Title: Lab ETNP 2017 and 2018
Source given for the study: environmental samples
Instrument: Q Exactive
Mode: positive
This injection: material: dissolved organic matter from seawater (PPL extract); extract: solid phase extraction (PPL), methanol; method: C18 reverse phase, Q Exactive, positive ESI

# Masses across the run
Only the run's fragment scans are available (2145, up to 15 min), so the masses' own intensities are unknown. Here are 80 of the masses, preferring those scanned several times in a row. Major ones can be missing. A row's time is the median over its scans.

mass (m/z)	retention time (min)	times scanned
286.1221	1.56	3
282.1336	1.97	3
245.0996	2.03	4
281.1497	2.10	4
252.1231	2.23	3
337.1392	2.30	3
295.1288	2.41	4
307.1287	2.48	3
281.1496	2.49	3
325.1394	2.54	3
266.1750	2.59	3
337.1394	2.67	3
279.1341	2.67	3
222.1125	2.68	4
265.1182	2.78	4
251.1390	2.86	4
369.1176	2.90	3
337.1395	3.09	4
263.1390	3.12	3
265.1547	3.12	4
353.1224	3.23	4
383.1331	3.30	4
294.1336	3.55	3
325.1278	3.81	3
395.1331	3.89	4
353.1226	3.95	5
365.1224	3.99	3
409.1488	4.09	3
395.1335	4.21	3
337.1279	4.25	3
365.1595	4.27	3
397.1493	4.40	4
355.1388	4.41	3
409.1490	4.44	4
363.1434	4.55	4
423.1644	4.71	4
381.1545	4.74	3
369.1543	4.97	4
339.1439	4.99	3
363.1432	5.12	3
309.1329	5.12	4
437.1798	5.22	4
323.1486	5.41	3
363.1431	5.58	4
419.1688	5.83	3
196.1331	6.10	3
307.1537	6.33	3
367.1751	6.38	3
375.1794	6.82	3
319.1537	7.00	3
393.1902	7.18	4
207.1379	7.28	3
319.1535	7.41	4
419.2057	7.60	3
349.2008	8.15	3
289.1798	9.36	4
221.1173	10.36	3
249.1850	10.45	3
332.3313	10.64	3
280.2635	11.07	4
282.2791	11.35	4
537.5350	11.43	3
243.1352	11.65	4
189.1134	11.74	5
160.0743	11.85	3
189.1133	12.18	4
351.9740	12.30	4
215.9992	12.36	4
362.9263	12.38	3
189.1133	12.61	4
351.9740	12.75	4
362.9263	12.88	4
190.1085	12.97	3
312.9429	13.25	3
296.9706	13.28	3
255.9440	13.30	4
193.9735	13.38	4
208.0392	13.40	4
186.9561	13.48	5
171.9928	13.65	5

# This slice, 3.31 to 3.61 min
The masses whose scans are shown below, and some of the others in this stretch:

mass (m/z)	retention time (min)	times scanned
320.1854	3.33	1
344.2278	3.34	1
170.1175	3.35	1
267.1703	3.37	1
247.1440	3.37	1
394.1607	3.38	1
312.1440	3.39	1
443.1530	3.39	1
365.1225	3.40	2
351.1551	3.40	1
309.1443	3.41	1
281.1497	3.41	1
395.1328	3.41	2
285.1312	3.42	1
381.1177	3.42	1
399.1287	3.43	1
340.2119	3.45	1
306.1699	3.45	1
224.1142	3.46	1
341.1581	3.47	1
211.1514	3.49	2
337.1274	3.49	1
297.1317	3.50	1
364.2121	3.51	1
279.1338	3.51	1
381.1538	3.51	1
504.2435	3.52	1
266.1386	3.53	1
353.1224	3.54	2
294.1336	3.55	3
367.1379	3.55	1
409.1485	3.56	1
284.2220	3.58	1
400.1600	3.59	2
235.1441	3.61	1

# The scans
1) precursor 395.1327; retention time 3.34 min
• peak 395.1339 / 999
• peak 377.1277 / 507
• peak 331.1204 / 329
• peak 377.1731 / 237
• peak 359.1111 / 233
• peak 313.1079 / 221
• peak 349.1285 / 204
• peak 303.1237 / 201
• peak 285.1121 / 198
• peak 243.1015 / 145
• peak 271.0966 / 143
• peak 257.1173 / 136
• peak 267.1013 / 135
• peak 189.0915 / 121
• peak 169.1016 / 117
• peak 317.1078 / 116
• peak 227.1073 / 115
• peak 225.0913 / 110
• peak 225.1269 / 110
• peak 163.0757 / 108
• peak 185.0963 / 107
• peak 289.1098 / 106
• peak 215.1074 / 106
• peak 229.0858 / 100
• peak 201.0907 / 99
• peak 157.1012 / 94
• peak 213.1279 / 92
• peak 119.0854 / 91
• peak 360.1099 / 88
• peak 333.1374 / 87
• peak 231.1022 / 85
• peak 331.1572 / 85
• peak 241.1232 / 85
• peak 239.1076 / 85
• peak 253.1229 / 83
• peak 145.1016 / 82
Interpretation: Reads as calcium adduct ion (CaC17H27N2O4S+). Confidence 0.67.

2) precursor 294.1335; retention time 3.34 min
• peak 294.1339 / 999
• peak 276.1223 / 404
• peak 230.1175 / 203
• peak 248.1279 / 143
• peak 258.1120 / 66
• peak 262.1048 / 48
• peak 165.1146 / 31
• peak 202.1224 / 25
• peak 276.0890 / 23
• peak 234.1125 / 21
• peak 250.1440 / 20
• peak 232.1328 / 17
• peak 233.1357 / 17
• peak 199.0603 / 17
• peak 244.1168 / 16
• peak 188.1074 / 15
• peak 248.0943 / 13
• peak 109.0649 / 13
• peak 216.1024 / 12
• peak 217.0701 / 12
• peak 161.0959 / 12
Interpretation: Ion C15H20NO5+, likely [M+H]+ of C15H19NO5; structure open. Confidence 0.90.
Fragment ions:
- 199.0603 = C9H11O5+
- 202.1224 = C13H16NO+
- 230.1175 = C14H16NO2+
- 232.1328 = C14H18NO2+
- 234.1125 = C13H16NO3+
- 248.1279 = C14H18NO3+
- 250.1440 = C14H20NO3+
- 258.1120 = C15H16NO3+
- 276.1223 = C15H18NO4+
- 294.1339 = precursor

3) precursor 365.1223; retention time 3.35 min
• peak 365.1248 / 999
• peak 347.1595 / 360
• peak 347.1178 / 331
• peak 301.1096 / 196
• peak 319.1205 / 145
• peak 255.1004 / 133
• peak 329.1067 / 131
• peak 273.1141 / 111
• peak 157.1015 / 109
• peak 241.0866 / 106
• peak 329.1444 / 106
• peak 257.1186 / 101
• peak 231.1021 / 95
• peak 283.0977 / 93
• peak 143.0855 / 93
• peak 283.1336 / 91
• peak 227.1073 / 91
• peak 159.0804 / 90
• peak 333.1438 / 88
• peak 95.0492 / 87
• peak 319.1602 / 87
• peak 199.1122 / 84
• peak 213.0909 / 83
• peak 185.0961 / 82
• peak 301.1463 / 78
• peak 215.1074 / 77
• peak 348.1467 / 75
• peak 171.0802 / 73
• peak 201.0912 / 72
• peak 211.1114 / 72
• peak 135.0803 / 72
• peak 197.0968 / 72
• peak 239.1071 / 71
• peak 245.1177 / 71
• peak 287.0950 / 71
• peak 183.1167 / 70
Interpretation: Best ion formula, uncertain: C18H21O8+. This scan alone may not settle the call.

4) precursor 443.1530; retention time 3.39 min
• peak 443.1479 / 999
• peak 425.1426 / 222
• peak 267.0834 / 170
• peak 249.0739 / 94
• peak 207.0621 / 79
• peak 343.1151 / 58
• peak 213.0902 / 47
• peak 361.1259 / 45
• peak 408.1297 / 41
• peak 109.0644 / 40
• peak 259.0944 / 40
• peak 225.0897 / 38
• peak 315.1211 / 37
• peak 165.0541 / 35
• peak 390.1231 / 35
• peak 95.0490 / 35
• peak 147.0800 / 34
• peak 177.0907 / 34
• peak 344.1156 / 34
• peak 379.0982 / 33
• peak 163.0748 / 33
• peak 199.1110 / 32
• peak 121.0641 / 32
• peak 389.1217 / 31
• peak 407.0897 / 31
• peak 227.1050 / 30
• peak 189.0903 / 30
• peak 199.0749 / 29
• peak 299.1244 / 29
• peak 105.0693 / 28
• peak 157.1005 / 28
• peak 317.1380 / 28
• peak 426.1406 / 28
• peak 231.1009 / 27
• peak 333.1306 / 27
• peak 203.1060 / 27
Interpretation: Mass differences fit H2O to 425.1426, 3 H2O to 389.1217. Small ions: 147.0800 C10H11O+, 109.0644 C7H9O+, 95.0490 C6H7O+.

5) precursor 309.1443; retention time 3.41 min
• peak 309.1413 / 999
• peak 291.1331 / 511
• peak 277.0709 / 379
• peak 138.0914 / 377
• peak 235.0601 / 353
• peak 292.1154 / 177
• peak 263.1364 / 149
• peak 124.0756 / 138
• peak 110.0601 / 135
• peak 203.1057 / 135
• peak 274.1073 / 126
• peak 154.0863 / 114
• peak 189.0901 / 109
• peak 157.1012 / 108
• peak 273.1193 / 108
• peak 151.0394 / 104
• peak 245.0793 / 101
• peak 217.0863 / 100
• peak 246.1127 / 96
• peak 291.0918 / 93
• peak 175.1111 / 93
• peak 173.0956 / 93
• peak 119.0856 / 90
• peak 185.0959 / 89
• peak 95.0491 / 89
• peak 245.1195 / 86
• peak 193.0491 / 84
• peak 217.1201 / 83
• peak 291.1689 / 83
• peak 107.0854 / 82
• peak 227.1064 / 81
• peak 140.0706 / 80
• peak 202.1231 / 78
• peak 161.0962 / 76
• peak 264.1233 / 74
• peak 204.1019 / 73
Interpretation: Mass differences fit H2O to 291.1331, H2O + NH3 to 274.1073, CH3NO to 264.1233. Small ions: 157.1012 C12H13+, 154.0863 C8H12NO2+, 140.0706 C7H10NO2+, 138.0914 C8H12NO+, 124.0756 C7H10NO+, 119.0856 C9H11+, 110.0601 C6H8NO+, 107.0854 C8H11+, 95.0491 C6H7O+.

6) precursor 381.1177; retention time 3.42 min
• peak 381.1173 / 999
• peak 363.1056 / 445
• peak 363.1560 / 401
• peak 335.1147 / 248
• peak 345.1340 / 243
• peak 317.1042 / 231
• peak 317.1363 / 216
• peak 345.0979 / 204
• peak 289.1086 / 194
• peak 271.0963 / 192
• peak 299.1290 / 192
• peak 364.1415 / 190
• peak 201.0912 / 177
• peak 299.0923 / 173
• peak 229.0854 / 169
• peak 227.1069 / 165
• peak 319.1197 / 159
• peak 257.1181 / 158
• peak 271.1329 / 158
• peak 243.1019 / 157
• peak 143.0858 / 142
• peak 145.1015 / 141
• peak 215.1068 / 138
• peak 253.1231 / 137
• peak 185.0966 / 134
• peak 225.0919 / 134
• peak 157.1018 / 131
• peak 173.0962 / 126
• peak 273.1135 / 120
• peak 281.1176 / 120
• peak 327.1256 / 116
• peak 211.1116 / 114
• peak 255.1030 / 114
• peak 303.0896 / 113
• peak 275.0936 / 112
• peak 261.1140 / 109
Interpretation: Best ion formula, uncertain: C18H21O9+.

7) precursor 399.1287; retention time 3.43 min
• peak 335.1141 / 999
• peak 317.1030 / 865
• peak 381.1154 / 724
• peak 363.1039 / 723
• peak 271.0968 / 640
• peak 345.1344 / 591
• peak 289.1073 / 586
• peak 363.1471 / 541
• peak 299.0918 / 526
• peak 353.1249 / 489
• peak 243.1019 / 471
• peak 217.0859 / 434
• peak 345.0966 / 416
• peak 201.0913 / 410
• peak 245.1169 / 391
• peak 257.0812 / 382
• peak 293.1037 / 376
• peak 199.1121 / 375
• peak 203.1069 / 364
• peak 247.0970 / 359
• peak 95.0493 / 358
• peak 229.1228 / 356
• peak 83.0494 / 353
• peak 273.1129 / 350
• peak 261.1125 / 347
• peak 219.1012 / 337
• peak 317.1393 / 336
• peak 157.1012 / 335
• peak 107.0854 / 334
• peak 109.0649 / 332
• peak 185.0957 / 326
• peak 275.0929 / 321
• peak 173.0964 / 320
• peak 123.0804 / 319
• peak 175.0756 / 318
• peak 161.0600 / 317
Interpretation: Reads as calcium adduct ion (CaC15H28O8Na+). Confidence 0.84.

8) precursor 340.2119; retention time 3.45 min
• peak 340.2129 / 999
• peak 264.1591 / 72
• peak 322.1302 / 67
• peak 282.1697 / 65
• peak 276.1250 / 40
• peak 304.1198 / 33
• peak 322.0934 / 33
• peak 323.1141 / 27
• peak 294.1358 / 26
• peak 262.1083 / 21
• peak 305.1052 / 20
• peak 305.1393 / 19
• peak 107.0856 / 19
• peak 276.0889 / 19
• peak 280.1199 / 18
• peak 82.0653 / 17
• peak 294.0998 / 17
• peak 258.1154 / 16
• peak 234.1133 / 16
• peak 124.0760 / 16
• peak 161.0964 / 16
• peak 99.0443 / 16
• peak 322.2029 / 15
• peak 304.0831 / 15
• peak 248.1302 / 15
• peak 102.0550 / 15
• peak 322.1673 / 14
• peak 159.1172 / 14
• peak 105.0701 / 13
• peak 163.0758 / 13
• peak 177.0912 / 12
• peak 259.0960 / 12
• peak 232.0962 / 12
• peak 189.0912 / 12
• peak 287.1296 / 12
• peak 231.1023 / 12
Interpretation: Best ion formula, uncertain: C18H30NO5+. Another ion of the same compound would help confirm this.

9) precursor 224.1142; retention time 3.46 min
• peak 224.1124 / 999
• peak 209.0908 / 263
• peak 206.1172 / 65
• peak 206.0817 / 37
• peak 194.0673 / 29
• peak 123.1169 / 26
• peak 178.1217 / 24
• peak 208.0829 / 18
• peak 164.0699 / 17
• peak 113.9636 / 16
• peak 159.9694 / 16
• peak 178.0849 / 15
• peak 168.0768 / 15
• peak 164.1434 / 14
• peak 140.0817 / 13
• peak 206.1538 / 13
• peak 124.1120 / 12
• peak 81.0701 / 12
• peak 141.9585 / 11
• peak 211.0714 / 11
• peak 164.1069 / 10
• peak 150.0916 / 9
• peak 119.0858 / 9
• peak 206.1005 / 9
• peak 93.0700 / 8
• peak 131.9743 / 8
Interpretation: Ranked ion formulas (unconfirmed): C9H14N5O2+ 0.67. Assuming C9H14N5O2+: peaks explained: 208.0829 C8H10N5O2+, 194.0673 C7H8N5O2+, 168.0768 C7H10N3O2+, 140.0817 C6H10N3O+, 81.0701 C6H9+.

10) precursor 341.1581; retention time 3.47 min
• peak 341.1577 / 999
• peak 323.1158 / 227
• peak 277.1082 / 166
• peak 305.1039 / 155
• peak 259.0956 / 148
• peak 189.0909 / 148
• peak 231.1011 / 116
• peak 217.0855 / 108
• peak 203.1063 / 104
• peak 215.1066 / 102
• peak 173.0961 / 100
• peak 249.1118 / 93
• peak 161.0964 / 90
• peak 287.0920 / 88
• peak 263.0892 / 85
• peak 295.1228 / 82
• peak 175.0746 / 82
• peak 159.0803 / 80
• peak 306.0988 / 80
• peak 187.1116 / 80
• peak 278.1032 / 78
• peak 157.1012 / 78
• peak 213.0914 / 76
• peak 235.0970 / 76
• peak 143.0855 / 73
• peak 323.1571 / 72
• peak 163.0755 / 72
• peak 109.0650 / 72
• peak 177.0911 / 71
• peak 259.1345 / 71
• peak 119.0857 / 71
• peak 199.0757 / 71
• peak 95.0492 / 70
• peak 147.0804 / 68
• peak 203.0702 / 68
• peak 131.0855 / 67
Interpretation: Ion C17H25O7+, likely [M+H]+ of C17H24O7; structure open. Confidence 0.81.
Fragment ions:
- 95.0492 = C6H7O+
- 109.0650 = C7H9O+
- 119.0857 = C9H11+
- 131.0855 = C10H11+
- 143.0855 = C11H11+
- 147.0804 = C10H11O+
- 157.1012 = C12H13+
- 159.0803 = C11H11O+
- 161.0964 = C11H13O+
- 163.0755 = C10H11O2+
- 173.0961 = C12H13O+
- 175.0746 = C11H11O2+
- 177.0911 = C11H13O2+
- 187.1116 = C13H15O+
- 189.0909 = C12H13O2+
- 203.1063 = C13H15O2+
- 213.0914 = C14H13O2+
- 215.1066 = C14H15O2+
- 231.1011 = C14H15O3+
- 235.0970 = C13H15O4+
- 249.1118 = C14H17O4+
- 341.1577 = precursor

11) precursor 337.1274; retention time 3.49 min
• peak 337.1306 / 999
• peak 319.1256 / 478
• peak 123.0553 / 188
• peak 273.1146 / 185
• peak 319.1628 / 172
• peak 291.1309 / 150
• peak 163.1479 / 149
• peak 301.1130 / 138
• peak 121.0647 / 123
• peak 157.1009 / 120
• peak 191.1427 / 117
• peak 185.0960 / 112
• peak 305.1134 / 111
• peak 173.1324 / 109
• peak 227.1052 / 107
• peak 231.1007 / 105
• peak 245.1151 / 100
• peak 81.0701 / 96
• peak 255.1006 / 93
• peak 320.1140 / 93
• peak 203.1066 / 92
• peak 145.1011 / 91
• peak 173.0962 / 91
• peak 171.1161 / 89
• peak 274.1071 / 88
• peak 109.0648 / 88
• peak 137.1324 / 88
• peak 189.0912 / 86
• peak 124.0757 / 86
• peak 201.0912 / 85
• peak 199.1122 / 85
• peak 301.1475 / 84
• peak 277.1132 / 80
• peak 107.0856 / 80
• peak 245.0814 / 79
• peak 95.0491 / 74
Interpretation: Small ions: 173.1324 C13H17+, 163.1479 C12H19+, 157.1009 C12H13+, 137.1324 C10H17+, 124.0757 C7H10NO+, 123.0553 C6H7N2O+, 121.0647 C8H9O+, 109.0648 C7H9O+, 107.0856 C8H11+, 95.0491 C6H7O+, 81.0701 C6H9+.

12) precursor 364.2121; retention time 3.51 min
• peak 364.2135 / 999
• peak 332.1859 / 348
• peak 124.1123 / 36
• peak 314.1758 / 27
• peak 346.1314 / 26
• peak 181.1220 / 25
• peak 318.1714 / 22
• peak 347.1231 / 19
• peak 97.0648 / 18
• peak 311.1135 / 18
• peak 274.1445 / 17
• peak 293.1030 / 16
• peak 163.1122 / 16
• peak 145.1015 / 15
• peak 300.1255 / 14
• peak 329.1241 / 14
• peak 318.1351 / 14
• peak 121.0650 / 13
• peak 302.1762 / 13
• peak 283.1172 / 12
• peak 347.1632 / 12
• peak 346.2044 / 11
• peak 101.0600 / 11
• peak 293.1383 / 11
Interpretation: Ion C20H30NO5+, likely [M+H]+ of C20H29NO5; structure open. Confidence 0.70.
Fragment ions:
- 97.0648 = C6H9O+
- 124.1123 = C8H14N+
- 163.1122 = C11H15O+
- 181.1220 = C11H17O2+
- 274.1445 = C16H20NO3+
- 314.1758 = C19H24NO3+
- 332.1859 = C19H26NO4+
- 364.2135 = precursor

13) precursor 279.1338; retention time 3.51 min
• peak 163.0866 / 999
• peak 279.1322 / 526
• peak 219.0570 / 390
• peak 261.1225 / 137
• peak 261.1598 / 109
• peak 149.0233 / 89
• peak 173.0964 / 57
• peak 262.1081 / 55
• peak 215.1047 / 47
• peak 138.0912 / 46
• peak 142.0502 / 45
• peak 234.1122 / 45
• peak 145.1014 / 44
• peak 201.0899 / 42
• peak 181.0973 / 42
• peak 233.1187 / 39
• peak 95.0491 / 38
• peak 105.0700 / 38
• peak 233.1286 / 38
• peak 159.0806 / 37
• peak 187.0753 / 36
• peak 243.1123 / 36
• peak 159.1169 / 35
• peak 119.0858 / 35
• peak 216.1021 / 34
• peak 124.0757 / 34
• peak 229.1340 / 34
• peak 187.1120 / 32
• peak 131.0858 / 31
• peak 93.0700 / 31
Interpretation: Best ion formula, uncertain: C14H19N2O4+. Confidence 0.84.
Fragment ions:
- 138.0912 = C8H12NO+
- 142.0502 = C6H8NO3+
- 149.0233 = C8H5O3+
- 163.0866 = C9H11N2O+
- 173.0964 = C12H13O+
- 181.0973 = C9H13N2O2+
- 234.1122 = C13H16NO3+
- 262.1081 = C14H16NO4+
- 279.1322 = precursor

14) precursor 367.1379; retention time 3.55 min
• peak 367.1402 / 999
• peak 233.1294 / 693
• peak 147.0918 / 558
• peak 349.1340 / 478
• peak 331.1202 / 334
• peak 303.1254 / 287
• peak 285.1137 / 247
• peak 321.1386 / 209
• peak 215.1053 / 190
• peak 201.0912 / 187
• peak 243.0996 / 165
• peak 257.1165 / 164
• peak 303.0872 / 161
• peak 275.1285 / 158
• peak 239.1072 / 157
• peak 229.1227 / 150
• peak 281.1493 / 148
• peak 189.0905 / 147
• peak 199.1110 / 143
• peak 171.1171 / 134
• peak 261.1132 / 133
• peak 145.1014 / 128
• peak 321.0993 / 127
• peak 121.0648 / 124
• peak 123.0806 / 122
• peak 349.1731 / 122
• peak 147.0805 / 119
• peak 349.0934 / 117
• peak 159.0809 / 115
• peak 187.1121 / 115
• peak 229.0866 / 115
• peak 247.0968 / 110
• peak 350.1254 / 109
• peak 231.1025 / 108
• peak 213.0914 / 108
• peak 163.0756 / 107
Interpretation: Ion formula C18H23O8+; adduct and structure open. This scan alone may not settle the call.

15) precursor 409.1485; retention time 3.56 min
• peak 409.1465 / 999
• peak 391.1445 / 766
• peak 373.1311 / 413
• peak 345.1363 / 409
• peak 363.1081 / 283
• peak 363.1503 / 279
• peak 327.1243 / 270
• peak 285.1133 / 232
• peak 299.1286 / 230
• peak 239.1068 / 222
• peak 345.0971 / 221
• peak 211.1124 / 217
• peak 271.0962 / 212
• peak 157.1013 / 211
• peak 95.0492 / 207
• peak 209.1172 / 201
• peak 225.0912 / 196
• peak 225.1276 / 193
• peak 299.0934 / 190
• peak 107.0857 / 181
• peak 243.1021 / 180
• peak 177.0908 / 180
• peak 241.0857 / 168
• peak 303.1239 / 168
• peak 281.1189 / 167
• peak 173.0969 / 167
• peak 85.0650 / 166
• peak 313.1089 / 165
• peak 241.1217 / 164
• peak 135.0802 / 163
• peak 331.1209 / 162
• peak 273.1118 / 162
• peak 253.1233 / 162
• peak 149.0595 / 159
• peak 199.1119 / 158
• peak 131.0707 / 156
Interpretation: Small ions: 157.1013 C12H13+, 135.0802 C9H11O+, 131.0707 C6H11O3+, 107.0857 C8H11+, 95.0492 C6H7O+, 85.0650 C5H9O+.

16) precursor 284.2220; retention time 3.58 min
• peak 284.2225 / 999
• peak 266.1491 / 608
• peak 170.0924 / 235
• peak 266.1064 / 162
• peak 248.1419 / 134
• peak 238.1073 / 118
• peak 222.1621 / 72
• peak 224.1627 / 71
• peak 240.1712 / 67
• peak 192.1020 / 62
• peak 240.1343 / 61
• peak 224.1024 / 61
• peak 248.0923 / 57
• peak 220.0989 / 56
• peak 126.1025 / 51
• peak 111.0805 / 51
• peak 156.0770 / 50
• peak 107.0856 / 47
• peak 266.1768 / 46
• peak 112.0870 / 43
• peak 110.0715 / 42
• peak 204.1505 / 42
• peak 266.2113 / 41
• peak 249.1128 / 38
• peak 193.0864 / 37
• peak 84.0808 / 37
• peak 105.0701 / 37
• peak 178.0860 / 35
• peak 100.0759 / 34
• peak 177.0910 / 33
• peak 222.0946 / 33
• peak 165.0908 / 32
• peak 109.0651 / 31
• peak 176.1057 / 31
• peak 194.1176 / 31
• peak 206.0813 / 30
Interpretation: Ion formula C16H30NO3+; adduct and structure open. This scan alone may not settle the call.

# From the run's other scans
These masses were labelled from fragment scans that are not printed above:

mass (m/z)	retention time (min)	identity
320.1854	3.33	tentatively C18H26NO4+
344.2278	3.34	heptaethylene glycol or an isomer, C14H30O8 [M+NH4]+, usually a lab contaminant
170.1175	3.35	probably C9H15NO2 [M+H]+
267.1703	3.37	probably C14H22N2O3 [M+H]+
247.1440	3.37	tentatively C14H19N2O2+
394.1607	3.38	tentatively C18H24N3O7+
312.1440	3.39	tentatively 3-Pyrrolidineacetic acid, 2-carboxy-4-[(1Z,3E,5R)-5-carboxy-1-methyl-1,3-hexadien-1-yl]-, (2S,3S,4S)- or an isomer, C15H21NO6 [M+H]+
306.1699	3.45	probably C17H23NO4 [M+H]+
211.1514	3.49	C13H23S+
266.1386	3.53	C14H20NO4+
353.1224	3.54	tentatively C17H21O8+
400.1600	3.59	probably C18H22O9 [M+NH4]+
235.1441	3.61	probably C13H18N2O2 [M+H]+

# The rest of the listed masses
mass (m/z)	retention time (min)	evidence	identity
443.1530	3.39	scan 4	unknown
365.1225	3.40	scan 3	tentatively C18H21O8+
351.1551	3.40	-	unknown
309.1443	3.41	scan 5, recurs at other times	unknown (perhaps background, or a peak's tail)
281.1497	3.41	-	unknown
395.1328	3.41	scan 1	probably a calcium adduct ion
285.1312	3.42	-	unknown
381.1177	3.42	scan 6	tentatively C18H21O9+
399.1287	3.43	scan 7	probably a calcium adduct ion
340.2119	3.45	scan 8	tentatively C18H30NO5+
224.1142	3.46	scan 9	unknown
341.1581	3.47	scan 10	probably C17H24O7 [M+H]+
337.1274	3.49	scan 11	unknown
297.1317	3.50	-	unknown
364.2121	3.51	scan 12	probably C20H29NO5 [M+H]+
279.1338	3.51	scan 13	tentatively C14H19N2O4+
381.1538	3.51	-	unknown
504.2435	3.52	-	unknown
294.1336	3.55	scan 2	probably C15H19NO5 [M+H]+
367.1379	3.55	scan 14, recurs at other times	probably C18H23O8+ (perhaps background, or a peak's tail)
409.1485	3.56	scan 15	unknown
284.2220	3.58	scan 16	probably C16H30NO3+